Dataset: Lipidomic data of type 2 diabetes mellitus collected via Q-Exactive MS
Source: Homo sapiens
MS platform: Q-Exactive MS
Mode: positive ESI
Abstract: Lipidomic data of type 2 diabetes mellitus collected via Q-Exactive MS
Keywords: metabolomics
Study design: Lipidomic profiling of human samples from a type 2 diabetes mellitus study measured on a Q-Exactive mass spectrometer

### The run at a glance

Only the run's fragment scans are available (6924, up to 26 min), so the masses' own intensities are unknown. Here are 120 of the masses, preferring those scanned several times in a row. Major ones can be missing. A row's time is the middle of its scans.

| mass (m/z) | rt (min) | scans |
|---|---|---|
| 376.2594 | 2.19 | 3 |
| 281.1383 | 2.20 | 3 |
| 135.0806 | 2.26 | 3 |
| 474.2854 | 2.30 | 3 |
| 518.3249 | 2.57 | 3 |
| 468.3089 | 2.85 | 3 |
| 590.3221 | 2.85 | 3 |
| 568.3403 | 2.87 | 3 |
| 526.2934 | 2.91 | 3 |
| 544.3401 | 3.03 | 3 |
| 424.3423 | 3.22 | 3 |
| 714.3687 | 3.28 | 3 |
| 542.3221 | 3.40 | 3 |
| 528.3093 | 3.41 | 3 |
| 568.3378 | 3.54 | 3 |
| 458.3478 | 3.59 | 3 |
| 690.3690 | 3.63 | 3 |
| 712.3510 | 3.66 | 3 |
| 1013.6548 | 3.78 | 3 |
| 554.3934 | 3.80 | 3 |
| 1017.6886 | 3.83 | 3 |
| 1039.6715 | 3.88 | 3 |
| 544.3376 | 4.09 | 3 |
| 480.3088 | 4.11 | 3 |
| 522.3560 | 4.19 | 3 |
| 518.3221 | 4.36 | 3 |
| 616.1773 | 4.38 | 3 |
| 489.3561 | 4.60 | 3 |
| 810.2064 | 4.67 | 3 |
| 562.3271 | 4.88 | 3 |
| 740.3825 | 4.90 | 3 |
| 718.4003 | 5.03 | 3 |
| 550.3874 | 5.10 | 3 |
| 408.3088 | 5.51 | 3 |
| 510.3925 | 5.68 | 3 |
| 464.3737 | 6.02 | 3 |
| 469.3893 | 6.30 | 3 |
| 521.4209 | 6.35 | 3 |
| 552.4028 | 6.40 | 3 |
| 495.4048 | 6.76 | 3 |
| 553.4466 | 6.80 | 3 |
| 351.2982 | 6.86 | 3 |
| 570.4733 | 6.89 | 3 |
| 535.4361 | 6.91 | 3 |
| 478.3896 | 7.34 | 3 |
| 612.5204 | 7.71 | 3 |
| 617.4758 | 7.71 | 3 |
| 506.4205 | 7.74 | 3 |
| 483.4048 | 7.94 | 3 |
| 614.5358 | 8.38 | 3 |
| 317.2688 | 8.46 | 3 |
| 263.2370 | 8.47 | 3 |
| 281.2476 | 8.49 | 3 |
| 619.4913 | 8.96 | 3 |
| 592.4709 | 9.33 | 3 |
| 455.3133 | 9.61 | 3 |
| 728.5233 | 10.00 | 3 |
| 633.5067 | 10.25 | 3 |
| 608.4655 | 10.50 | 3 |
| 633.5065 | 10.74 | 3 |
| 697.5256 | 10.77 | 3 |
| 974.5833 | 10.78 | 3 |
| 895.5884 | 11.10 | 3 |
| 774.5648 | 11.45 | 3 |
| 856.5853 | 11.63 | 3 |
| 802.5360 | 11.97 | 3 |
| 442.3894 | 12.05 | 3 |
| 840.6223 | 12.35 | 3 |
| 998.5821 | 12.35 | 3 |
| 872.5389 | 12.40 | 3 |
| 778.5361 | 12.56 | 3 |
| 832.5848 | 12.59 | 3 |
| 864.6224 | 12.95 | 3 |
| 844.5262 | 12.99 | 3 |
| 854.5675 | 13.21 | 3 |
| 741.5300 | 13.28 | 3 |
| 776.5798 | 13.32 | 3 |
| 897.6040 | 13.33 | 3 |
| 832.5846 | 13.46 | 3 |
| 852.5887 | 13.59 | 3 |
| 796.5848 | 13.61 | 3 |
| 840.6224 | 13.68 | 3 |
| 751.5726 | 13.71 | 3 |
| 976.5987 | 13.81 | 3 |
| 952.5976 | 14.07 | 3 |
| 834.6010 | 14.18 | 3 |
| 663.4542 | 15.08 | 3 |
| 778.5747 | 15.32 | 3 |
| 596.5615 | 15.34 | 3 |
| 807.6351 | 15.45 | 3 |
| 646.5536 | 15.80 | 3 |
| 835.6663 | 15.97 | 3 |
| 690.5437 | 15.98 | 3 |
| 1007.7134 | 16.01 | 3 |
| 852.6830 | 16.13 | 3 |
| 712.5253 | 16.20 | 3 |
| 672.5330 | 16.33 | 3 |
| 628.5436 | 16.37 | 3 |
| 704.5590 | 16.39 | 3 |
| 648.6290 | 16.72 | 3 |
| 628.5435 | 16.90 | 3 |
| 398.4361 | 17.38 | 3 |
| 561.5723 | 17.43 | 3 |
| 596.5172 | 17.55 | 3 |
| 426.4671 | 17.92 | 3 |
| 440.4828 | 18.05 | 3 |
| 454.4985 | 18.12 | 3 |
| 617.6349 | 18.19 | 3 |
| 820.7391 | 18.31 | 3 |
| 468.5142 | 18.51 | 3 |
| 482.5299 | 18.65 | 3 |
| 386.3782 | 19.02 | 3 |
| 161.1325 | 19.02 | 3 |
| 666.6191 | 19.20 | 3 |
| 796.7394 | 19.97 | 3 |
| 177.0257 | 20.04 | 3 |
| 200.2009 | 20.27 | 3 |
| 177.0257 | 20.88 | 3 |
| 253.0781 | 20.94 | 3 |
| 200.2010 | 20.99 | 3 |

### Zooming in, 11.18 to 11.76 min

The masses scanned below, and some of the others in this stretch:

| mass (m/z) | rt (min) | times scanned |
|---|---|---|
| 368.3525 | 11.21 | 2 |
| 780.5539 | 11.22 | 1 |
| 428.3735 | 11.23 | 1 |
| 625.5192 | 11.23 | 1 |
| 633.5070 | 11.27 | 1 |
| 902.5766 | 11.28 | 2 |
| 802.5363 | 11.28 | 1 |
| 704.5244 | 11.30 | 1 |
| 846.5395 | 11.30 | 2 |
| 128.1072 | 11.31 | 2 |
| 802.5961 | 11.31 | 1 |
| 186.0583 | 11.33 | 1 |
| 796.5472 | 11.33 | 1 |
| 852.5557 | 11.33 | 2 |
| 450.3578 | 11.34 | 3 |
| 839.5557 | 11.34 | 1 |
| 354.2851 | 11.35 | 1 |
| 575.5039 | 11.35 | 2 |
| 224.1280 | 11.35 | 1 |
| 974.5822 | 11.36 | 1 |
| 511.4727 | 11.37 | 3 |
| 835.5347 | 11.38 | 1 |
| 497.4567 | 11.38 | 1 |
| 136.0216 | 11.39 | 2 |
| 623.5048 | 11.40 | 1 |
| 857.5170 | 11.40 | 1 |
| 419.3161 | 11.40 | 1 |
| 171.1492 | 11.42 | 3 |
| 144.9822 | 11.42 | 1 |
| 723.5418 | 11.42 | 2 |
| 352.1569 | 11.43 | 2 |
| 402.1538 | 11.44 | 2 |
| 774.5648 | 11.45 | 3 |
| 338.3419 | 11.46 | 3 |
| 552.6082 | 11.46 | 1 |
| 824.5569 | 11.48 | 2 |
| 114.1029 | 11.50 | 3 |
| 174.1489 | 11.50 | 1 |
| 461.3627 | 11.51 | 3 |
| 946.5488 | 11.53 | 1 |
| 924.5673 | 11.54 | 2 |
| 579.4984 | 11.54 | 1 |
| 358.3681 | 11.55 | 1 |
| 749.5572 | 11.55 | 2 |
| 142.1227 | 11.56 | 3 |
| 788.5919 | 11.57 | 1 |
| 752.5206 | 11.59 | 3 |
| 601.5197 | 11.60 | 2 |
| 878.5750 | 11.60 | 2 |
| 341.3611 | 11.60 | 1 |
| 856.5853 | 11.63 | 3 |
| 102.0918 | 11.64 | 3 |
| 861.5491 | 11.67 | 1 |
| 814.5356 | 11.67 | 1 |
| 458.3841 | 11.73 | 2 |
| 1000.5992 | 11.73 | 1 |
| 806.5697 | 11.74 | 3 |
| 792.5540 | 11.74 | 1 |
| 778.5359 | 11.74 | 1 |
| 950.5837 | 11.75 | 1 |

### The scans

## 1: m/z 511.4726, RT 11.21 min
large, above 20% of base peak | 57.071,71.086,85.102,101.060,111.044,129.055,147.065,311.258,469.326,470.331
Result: Composition C32H63O4+; not identified further. Confidence 0.99. Likely class: Fatty Acyls.
Peak assignments: 57.071: C4H9+; 71.086: C5H11+; 85.102: C6H13+; 101.060: C5H9O2+; 111.044: C6H7O2+; 129.055: C6H9O3+; 147.065: C6H11O4+; 311.258: C19H35O3+

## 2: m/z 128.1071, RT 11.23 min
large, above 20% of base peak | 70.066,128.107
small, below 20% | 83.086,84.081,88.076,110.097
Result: Composition C7H14NO+; not identified further. Confidence 0.99.
Peak assignments: 70.066: C4H8N+; 83.086: C6H11+; 84.081: C5H10N+; 110.097: C7H12N+; 128.107: C7H14NO+ precursor

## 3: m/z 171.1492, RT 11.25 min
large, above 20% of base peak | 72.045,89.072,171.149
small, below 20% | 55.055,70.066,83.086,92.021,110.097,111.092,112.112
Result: Likely formula C9H18N2O ([M+H]+, ion C9H19N2O+). Confidence 0.92.
Ranked candidates for C9H18N2O [M+H]+: 3-Cyclohexyl-1,1-dimethylurea, CN(C)C(=O)NC1CCCCC1, p=0.28; other, p=0.72
Peak assignments: 55.055: C4H7+; 70.066: C4H8N+; 72.045: C3H6NO+; 83.086: C6H11+; 89.072: C3H9N2O+; 111.092: C6H11N2+; 112.112: C7H14N+; 171.149: C9H19N2O+ precursor

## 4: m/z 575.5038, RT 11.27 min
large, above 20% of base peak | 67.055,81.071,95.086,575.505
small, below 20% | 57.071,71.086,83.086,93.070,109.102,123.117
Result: Likely formula C37H68O5 ([M+H-H2O]+, ion C37H67O4+). Confidence 0.93.
Peak assignments: 57.071: C4H9+; 67.055: C5H7+; 71.086: C5H11+; 81.071: C6H9+; 83.086: C6H11+; 93.070: C7H9+; 95.086: C7H11+; 109.102: C8H13+; 123.117: C9H15+; 575.505: C37H67O4+ precursor

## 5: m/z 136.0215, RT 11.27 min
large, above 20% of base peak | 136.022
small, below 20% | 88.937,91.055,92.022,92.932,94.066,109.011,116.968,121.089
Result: Best ion formula, uncertain: C7H6NS+. The call may need more than this one scan.

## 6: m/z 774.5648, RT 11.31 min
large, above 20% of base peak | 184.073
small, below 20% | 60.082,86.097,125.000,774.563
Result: Composition C42H81NO9P+; not identified further. Confidence 0.95. Likely class: Glycerophospholipids.
Peak assignments: 86.097: C5H12N+; 125.000: C2H6O4P+; 184.073: C5H15NO4P+; 774.563: C42H81NO9P+ precursor

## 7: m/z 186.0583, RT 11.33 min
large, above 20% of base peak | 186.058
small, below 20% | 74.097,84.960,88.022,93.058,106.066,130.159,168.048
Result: Best ion formula, uncertain: C8H12NO2S+. Confidence 0.62.
Peak assignments: 88.022: C3H6NS+; 93.058: C6H7N+•; 106.066: C7H8N+; 168.048: C8H10NOS+; 186.058: C8H12NO2S+ precursor

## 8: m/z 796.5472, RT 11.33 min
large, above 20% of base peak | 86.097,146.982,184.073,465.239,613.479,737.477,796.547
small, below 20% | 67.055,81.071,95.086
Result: Likely the lipid PC 34:2;O (C42H80NO9P, [M+Na]+). Confidence 0.81.
Peak assignments: 67.055: C5H7+; 81.071: C6H9+; 86.097: C5H12N+; 95.086: C7H11+; 146.982: C2H5NaO4P+; 465.239: C23H39NaO6P+; 737.477: C39H71NaO9P+; 796.547: C42H80NNaO9P+ precursor

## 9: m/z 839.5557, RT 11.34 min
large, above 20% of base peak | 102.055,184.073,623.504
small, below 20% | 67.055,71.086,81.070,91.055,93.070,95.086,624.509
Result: Best ion formula, uncertain: C45H80N2O10P+. Confidence 0.61.
Ranked candidates for C45H76NO10P [M+NH4]+: CCC=CCC=CCC=CCC=CCC=CCC=CCCC(=O)OC(COC(=O)CCCCCCCCCCCCCCC)COP(=O)(O)OCCNCC(=O)O (in silico), p=0.16; other, p=0.84
Peak assignments: 67.055: C5H7+; 71.086: C5H11+; 81.070: C6H9+; 91.055: C7H7+; 93.070: C7H9+; 95.086: C7H11+; 102.055: C4H8NO2+; 184.073: C5H15NO4P+; 623.504: C34H72O7P+

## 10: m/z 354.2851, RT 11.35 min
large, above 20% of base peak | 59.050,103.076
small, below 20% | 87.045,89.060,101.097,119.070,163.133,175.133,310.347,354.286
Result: Likely formula C17H36O6 ([M+NH4]+, ion C17H40NO6+). Confidence 0.94. Likely class: Organooxygen compounds.
Ranked candidates for C17H36O6 [M+NH4]+: CCCCOCCOCCOCOCCOCCOCCCC, p=0.42; other, p=0.58
Peak assignments: 59.050: C3H7O+; 87.045: C4H7O2+; 103.076: C5H11O2+; 175.133: C9H19O3+; 354.286: C17H40NO6+ precursor

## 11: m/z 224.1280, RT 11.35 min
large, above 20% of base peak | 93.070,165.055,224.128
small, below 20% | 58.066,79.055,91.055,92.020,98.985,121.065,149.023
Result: Composition C12H18NO3+; not identified further. Confidence 1.00.
Ranked candidates for C12H18NO3 [M]+: tyrosine betaine, C[N+](C)(C)C(Cc1ccc(O)cc1)C(=O)O, p=0.10; C[N+](C)(C)CC(OC(=O)O)c1ccccc1 (in silico), p=0.05; other, p=0.85
Peak assignments: 58.066: C3H8N+; 79.055: C6H7+; 91.055: C7H7+; 93.070: C7H9+; 121.065: C8H9O+; 165.055: C9H9O3+; 224.128: C12H18NO3+ precursor

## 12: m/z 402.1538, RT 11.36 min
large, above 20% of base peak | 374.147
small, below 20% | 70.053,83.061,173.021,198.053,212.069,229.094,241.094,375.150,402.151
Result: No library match. Ranked ion formulas (unconfirmed): C15H22ClN9NaO+ 0.39. By mass alone: 83.061 C4H7N2+.

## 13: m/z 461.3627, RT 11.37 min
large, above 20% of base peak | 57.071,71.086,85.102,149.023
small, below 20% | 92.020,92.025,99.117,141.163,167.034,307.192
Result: [M+H]+ of C29H48O4; a weak lead is CC(C)CCCCCCCCOC(=O)c1ccccc1C(=O)OCCCCCCCC(C)C or something close to it. Confidence 0.51. Likely class: Benzene and substituted derivatives.
Ranked candidates for C29H48O4 [M+H]+: CC(C)CCCCCCCCOC(=O)c1ccccc1C(=O)OCCCCCCCC(C)C, p=0.16; 1-O-decyl 2-O-undecyl benzene-1,2-dicarboxylate, CCCCCCCCCCCOC(=O)c1ccccc1C(=O)OCCCCCCCCCC, p=0.08; CC(C)CCCCCCCCCCOC(=O)c1ccccc1C(=O)OCCCCCC(C)C, p=0.05; 1-O-decyl 2-O-(9-methyldecyl) benzene-1,2-dicarboxylate, CCCCCCCCCCOC(=O)c1ccccc1C(=O)OCCCCCCCCC(C)C, p=0.04; 2-O-(8-methylnonyl) 1-O-undecyl benzene-1,2-dicarboxylate, CCCCCCCCCCCOC(=O)c1ccccc1C(=O)OCCCCCCCC(C)C, p=0.03; other, p=0.64
Peak assignments: 57.071: C4H9+; 71.086: C5H11+; 85.102: C6H13+; 99.117: C7H15+; 149.023: C8H5O3+

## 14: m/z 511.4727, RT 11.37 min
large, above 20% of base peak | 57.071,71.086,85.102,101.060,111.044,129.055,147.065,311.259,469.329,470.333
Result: Composition C32H63O4+; not identified further. Confidence 0.99. Likely class: Fatty Acyls.
Peak assignments: 57.071: C4H9+; 71.086: C5H11+; 85.102: C6H13+; 101.060: C5H9O2+; 111.044: C6H7O2+; 129.055: C6H9O3+; 147.065: C6H11O4+; 311.259: C19H35O3+

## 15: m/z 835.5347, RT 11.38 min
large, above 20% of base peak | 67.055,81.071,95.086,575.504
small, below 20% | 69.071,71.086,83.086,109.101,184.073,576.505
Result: Composition C43H80O13P+; not identified further. Confidence 0.96. Likely class: Glycerophospholipids.
Peak assignments: 67.055: C5H7+; 69.071: C5H9+; 71.086: C5H11+; 81.071: C6H9+; 83.086: C6H11+; 95.086: C7H11+; 109.101: C8H13+

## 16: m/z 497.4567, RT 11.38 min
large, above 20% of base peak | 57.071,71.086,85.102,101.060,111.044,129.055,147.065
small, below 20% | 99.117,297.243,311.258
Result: Composition C31H61O4+; not identified further. Confidence 0.99. Likely class: Fatty Acyls.
Peak assignments: 57.071: C4H9+; 71.086: C5H11+; 85.102: C6H13+; 99.117: C7H15+; 101.060: C5H9O2+; 111.044: C6H7O2+; 129.055: C6H9O3+; 147.065: C6H11O4+; 297.243: C18H33O3+

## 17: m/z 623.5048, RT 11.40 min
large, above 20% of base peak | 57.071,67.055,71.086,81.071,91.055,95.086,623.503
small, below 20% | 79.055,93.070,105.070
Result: Best ion formula, uncertain: C41H67O4+.
Peak assignments: 57.071: C4H9+; 67.055: C5H7+; 71.086: C5H11+; 79.055: C6H7+; 81.071: C6H9+; 91.055: C7H7+; 93.070: C7H9+; 95.086: C7H11+; 105.070: C8H9+; 623.503: C41H67O4+ precursor

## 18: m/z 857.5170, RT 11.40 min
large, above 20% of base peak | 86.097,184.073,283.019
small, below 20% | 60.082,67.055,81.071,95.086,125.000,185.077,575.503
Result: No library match. No confident formula. By mass alone: 95.086 C7H11+, 86.097 C5H12N+, 81.071 C6H9+.

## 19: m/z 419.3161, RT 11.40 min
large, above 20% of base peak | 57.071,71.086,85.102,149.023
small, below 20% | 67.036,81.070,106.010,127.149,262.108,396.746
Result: Likely formula C26H42O4 ([M+H]+, ion C26H43O4+). Confidence 0.97. Likely class: Benzene and substituted derivatives.
Peak assignments: 57.071: C4H9+; 71.086: C5H11+; 81.070: C6H9+; 85.102: C6H13+; 127.149: C9H19+; 149.023: C8H5O3+

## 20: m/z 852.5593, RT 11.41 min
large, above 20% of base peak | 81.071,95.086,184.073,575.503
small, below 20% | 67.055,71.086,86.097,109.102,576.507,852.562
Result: Best ion formula, uncertain: C43H83NO13P+. This scan alone may not settle the call. Confidence 0.85.
Peak assignments: 67.055: C5H7+; 71.086: C5H11+; 81.071: C6H9+; 95.086: C7H11+; 109.102: C8H13+; 184.073: C5H15NO4P+; 852.562: C43H83NO13P+ precursor

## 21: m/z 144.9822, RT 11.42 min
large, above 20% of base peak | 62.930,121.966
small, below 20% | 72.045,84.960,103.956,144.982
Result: Reads as inorganic or metal-containing ion. Confidence 0.80.

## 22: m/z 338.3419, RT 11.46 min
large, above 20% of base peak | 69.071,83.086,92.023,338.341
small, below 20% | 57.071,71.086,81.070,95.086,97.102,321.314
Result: A weak lead: FA 22:1 amide, C22H43NO, [M+H]+. Confidence 0.56.
Peak assignments: 57.071: C4H9+; 69.071: C5H9+; 71.086: C5H11+; 81.070: C6H9+; 83.086: C6H11+; 95.086: C7H11+; 97.102: C7H13+; 338.341: C22H44NO+ precursor

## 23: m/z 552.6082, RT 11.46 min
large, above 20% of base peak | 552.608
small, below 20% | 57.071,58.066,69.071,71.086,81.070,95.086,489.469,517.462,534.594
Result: Likely formula C37H77NO ([M+H]+, ion C37H78NO+). This scan alone may not settle the call. Confidence 0.80.
Ranked candidates for C37H77NO [M+H]+: CCCCCCCCCCCCCCCCCCN(C)CC(O)CCCCCCCCCCCCCCCC (in silico), p=0.11; other, p=0.89
Peak assignments: 57.071: C4H9+; 58.066: C3H8N+; 69.071: C5H9+; 71.086: C5H11+; 81.070: C6H9+; 95.086: C7H11+; 552.608: C37H78NO+ precursor

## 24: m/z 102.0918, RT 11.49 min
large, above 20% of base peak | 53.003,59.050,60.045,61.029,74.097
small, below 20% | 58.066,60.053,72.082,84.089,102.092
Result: Best ion formula, uncertain: C5H12NO+. Confidence 0.90.
Peak assignments: 58.066: C3H8N+; 59.050: C3H7O+; 60.045: C2H6NO+; 72.082: C4H10N+; 74.097: C4H12N+; 102.092: C5H12NO+ precursor

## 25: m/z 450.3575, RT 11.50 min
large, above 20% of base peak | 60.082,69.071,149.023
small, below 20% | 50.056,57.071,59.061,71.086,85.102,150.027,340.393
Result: Best ion formula, uncertain: C27H48NO4+. This ion alone may not settle the call. Confidence 0.86.
Peak assignments: 57.071: C4H9+; 69.071: C5H9+; 71.086: C5H11+; 85.102: C6H13+; 149.023: C8H5O3+

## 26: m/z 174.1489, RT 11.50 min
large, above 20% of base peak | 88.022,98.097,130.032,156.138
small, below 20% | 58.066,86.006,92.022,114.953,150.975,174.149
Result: Composition C9H20NO2+; not identified further. Confidence 1.00.
Peak assignments: 58.066: C3H8N+; 98.097: C6H12N+; 156.138: C9H18NO+; 174.149: C9H20NO2+ precursor

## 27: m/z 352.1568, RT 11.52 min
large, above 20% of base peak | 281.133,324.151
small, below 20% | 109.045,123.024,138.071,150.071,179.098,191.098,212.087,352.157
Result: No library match. No confident formula.

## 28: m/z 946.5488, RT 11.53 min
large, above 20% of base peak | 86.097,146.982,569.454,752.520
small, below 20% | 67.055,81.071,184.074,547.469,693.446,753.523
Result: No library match. No confident formula. By mass alone: 86.097 C5H12N+, 81.071 C6H9+, 67.055 C5H7+.

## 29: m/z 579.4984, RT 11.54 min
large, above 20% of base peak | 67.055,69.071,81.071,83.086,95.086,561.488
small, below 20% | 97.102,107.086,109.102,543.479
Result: Composition C36H67O5+; not identified further. Confidence 0.96.
Peak assignments: 67.055: C5H7+; 69.071: C5H9+; 81.071: C6H9+; 83.086: C6H11+; 95.086: C7H11+; 97.102: C7H13+; 107.086: C8H11+; 109.102: C8H13+; 543.479: C36H63O3+

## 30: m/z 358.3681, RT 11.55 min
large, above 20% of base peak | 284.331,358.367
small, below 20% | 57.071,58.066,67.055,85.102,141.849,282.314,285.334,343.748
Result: Best ion formula, uncertain: C22H48NO2+. This ion alone may not settle the call.

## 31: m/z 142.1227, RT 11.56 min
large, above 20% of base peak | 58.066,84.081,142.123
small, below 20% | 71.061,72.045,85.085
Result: Likely formula C8H15NO ([M+H]+, ion C8H16NO+). Confidence 0.72.
Peak assignments: 58.066: C3H8N+; 84.081: C5H10N+; 142.123: C8H16NO+ precursor

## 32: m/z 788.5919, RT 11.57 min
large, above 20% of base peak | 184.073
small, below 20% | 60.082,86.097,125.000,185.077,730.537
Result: Best ion formula, uncertain: C42H83N3O8P+. Confidence 0.67.
Peak assignments: 86.097: C5H12N+; 125.000: C2H6O4P+; 184.073: C5H15NO4P+

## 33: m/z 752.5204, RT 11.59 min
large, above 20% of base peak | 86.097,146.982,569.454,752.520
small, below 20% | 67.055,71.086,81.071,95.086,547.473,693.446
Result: Likely formula C40H76NO8P ([M+Na]+, ion C40H76NNaO8P+). Confidence 0.87. Likely class: Glycerophospholipids.
Peak assignments: 67.055: C5H7+; 71.086: C5H11+; 81.071: C6H9+; 86.097: C5H12N+; 95.086: C7H11+; 146.982: C2H5NaO4P+; 752.520: C40H76NNaO8P+ precursor

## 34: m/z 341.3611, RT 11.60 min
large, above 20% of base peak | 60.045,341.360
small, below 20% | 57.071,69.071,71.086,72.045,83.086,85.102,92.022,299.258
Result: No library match. No confident formula. By mass alone: 85.102 C6H13+, 71.086 C5H11+.

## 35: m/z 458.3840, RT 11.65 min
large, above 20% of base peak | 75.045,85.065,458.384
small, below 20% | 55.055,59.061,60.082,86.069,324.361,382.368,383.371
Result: Best ion formula, uncertain: C26H52NO5+. Confidence 0.80.
Peak assignments: 55.055: C4H7+; 75.045: C3H7O2+; 85.065: C5H9O+; 458.384: C26H52NO5+ precursor

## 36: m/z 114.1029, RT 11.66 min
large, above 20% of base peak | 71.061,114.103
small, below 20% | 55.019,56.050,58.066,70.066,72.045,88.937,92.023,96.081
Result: Likely formula C5H11N3 ([M+H]+, ion C5H12N3+). Confidence 0.73.
Peak assignments: 56.050: C3H6N+; 58.066: C3H8N+; 70.066: C4H8N+; 71.061: C3H7N2+; 114.103: C5H12N3+ precursor

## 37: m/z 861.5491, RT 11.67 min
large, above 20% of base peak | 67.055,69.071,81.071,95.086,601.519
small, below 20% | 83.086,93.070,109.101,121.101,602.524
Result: Composition C45H82O13P+; not identified further. Confidence 0.98. Likely class: Glycerophospholipids.
Peak assignments: 67.055: C5H7+; 69.071: C5H9+; 81.071: C6H9+; 83.086: C6H11+; 93.070: C7H9+; 95.086: C7H11+; 109.101: C8H13+; 121.101: C9H13+

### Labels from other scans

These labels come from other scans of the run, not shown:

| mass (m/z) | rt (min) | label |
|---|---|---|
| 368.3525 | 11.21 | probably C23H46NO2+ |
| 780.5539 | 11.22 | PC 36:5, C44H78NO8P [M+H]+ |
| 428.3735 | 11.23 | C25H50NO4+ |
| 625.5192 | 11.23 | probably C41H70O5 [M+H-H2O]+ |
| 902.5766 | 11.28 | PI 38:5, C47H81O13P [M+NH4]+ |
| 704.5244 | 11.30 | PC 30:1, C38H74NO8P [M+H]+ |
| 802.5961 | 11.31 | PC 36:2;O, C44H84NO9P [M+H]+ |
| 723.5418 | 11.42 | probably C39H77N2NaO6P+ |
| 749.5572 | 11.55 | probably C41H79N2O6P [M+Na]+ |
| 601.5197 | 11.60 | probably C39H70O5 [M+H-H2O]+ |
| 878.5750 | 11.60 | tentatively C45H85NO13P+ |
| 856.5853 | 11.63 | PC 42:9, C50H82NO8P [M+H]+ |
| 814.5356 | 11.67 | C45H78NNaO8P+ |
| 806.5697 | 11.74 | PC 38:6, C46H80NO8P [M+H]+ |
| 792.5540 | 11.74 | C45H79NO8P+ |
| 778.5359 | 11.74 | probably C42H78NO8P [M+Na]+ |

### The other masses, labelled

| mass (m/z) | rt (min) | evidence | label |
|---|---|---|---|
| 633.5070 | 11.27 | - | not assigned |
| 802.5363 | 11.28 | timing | probably [M+Na]+ of the molecule that gives 780.5539 (PC 36:5) |
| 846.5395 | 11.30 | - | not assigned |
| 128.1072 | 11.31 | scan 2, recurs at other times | C7H14NO+ (perhaps background, or a peak's tail) |
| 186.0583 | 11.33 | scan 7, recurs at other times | tentatively C8H12NO2S+ (perhaps background, or a peak's tail) |
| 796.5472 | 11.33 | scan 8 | likely PC 34:2;O, C42H80NO9P [M+Na]+ |
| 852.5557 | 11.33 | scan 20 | tentatively C43H83NO13P+ |
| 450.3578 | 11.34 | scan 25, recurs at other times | tentatively C27H48NO4+ (perhaps background, or a peak's tail) |
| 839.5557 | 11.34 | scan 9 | tentatively C45H80N2O10P+ |
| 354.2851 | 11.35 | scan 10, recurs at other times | probably C17H36O6 [M+NH4]+ (perhaps background, or a peak's tail) |
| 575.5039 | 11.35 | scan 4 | probably C37H68O5 [M+H-H2O]+ |
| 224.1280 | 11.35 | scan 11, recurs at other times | C12H18NO3+ (perhaps background, or a peak's tail) |
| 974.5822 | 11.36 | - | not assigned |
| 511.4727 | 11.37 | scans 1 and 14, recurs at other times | C32H63O4+ (perhaps background, or a peak's tail) |
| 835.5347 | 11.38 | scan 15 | C43H80O13P+ |
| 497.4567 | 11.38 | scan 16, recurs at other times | C31H61O4+ (perhaps background, or a peak's tail) |
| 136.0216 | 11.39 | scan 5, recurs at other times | tentatively C7H6NS+ (perhaps background, or a peak's tail) |
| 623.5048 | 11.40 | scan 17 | tentatively C41H67O4+ |
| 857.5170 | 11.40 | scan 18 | not assigned |
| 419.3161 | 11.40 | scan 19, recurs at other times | probably C26H42O4 [M+H]+ (perhaps background, or a peak's tail) |
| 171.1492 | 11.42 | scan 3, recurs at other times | probably C9H18N2O [M+H]+ (perhaps background, or a peak's tail) |
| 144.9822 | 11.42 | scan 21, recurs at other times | probably an inorganic or metal-containing ion (perhaps background, or a peak's tail) |
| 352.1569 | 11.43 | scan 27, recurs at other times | not assigned (perhaps background, or a peak's tail) |
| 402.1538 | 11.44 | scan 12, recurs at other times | not assigned (perhaps background, or a peak's tail) |
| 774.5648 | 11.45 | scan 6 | C42H81NO9P+ |
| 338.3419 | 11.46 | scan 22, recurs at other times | tentatively FA 22:1 amide, C22H43NO [M+H]+, usually a lab contaminant (perhaps background, or a peak's tail) |
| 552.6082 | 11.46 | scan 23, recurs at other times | probably C37H77NO [M+H]+ (perhaps background, or a peak's tail) |
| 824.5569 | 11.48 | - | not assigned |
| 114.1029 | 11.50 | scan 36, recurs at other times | probably C5H11N3 [M+H]+ (perhaps background, or a peak's tail) |
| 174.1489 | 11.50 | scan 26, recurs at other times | C9H20NO2+ (perhaps background, or a peak's tail) |
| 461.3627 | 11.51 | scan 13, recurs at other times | tentatively CC(C)CCCCCCCCOC(=O)c1ccccc1C(=O)OCCCCCCCC(C)C or an isomer, C29H48O4 [M+H]+, usually a lab contaminant (perhaps background, or a peak's tail) |
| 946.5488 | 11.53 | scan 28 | not assigned |
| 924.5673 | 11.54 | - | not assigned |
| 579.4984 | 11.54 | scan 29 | C36H67O5+ |
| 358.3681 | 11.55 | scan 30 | tentatively C22H48NO2+ |
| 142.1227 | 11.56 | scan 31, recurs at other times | probably C8H15NO [M+H]+ (perhaps background, or a peak's tail) |
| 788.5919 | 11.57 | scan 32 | tentatively C42H83N3O8P+ |
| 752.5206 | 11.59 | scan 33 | probably C40H76NO8P [M+Na]+ |
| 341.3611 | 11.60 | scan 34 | not assigned |
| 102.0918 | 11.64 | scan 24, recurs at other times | tentatively C5H12NO+ (perhaps background, or a peak's tail) |
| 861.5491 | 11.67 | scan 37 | C45H82O13P+ |
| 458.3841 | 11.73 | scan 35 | tentatively C26H52NO5+ |
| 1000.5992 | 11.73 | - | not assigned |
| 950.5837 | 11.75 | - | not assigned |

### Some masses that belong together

- At 11.22 min, 2 masses probably come from one molecule, PC 36:5 (C44H78NO8P): 780.5539 [M+H]+ and 802.5363 [M+Na]+.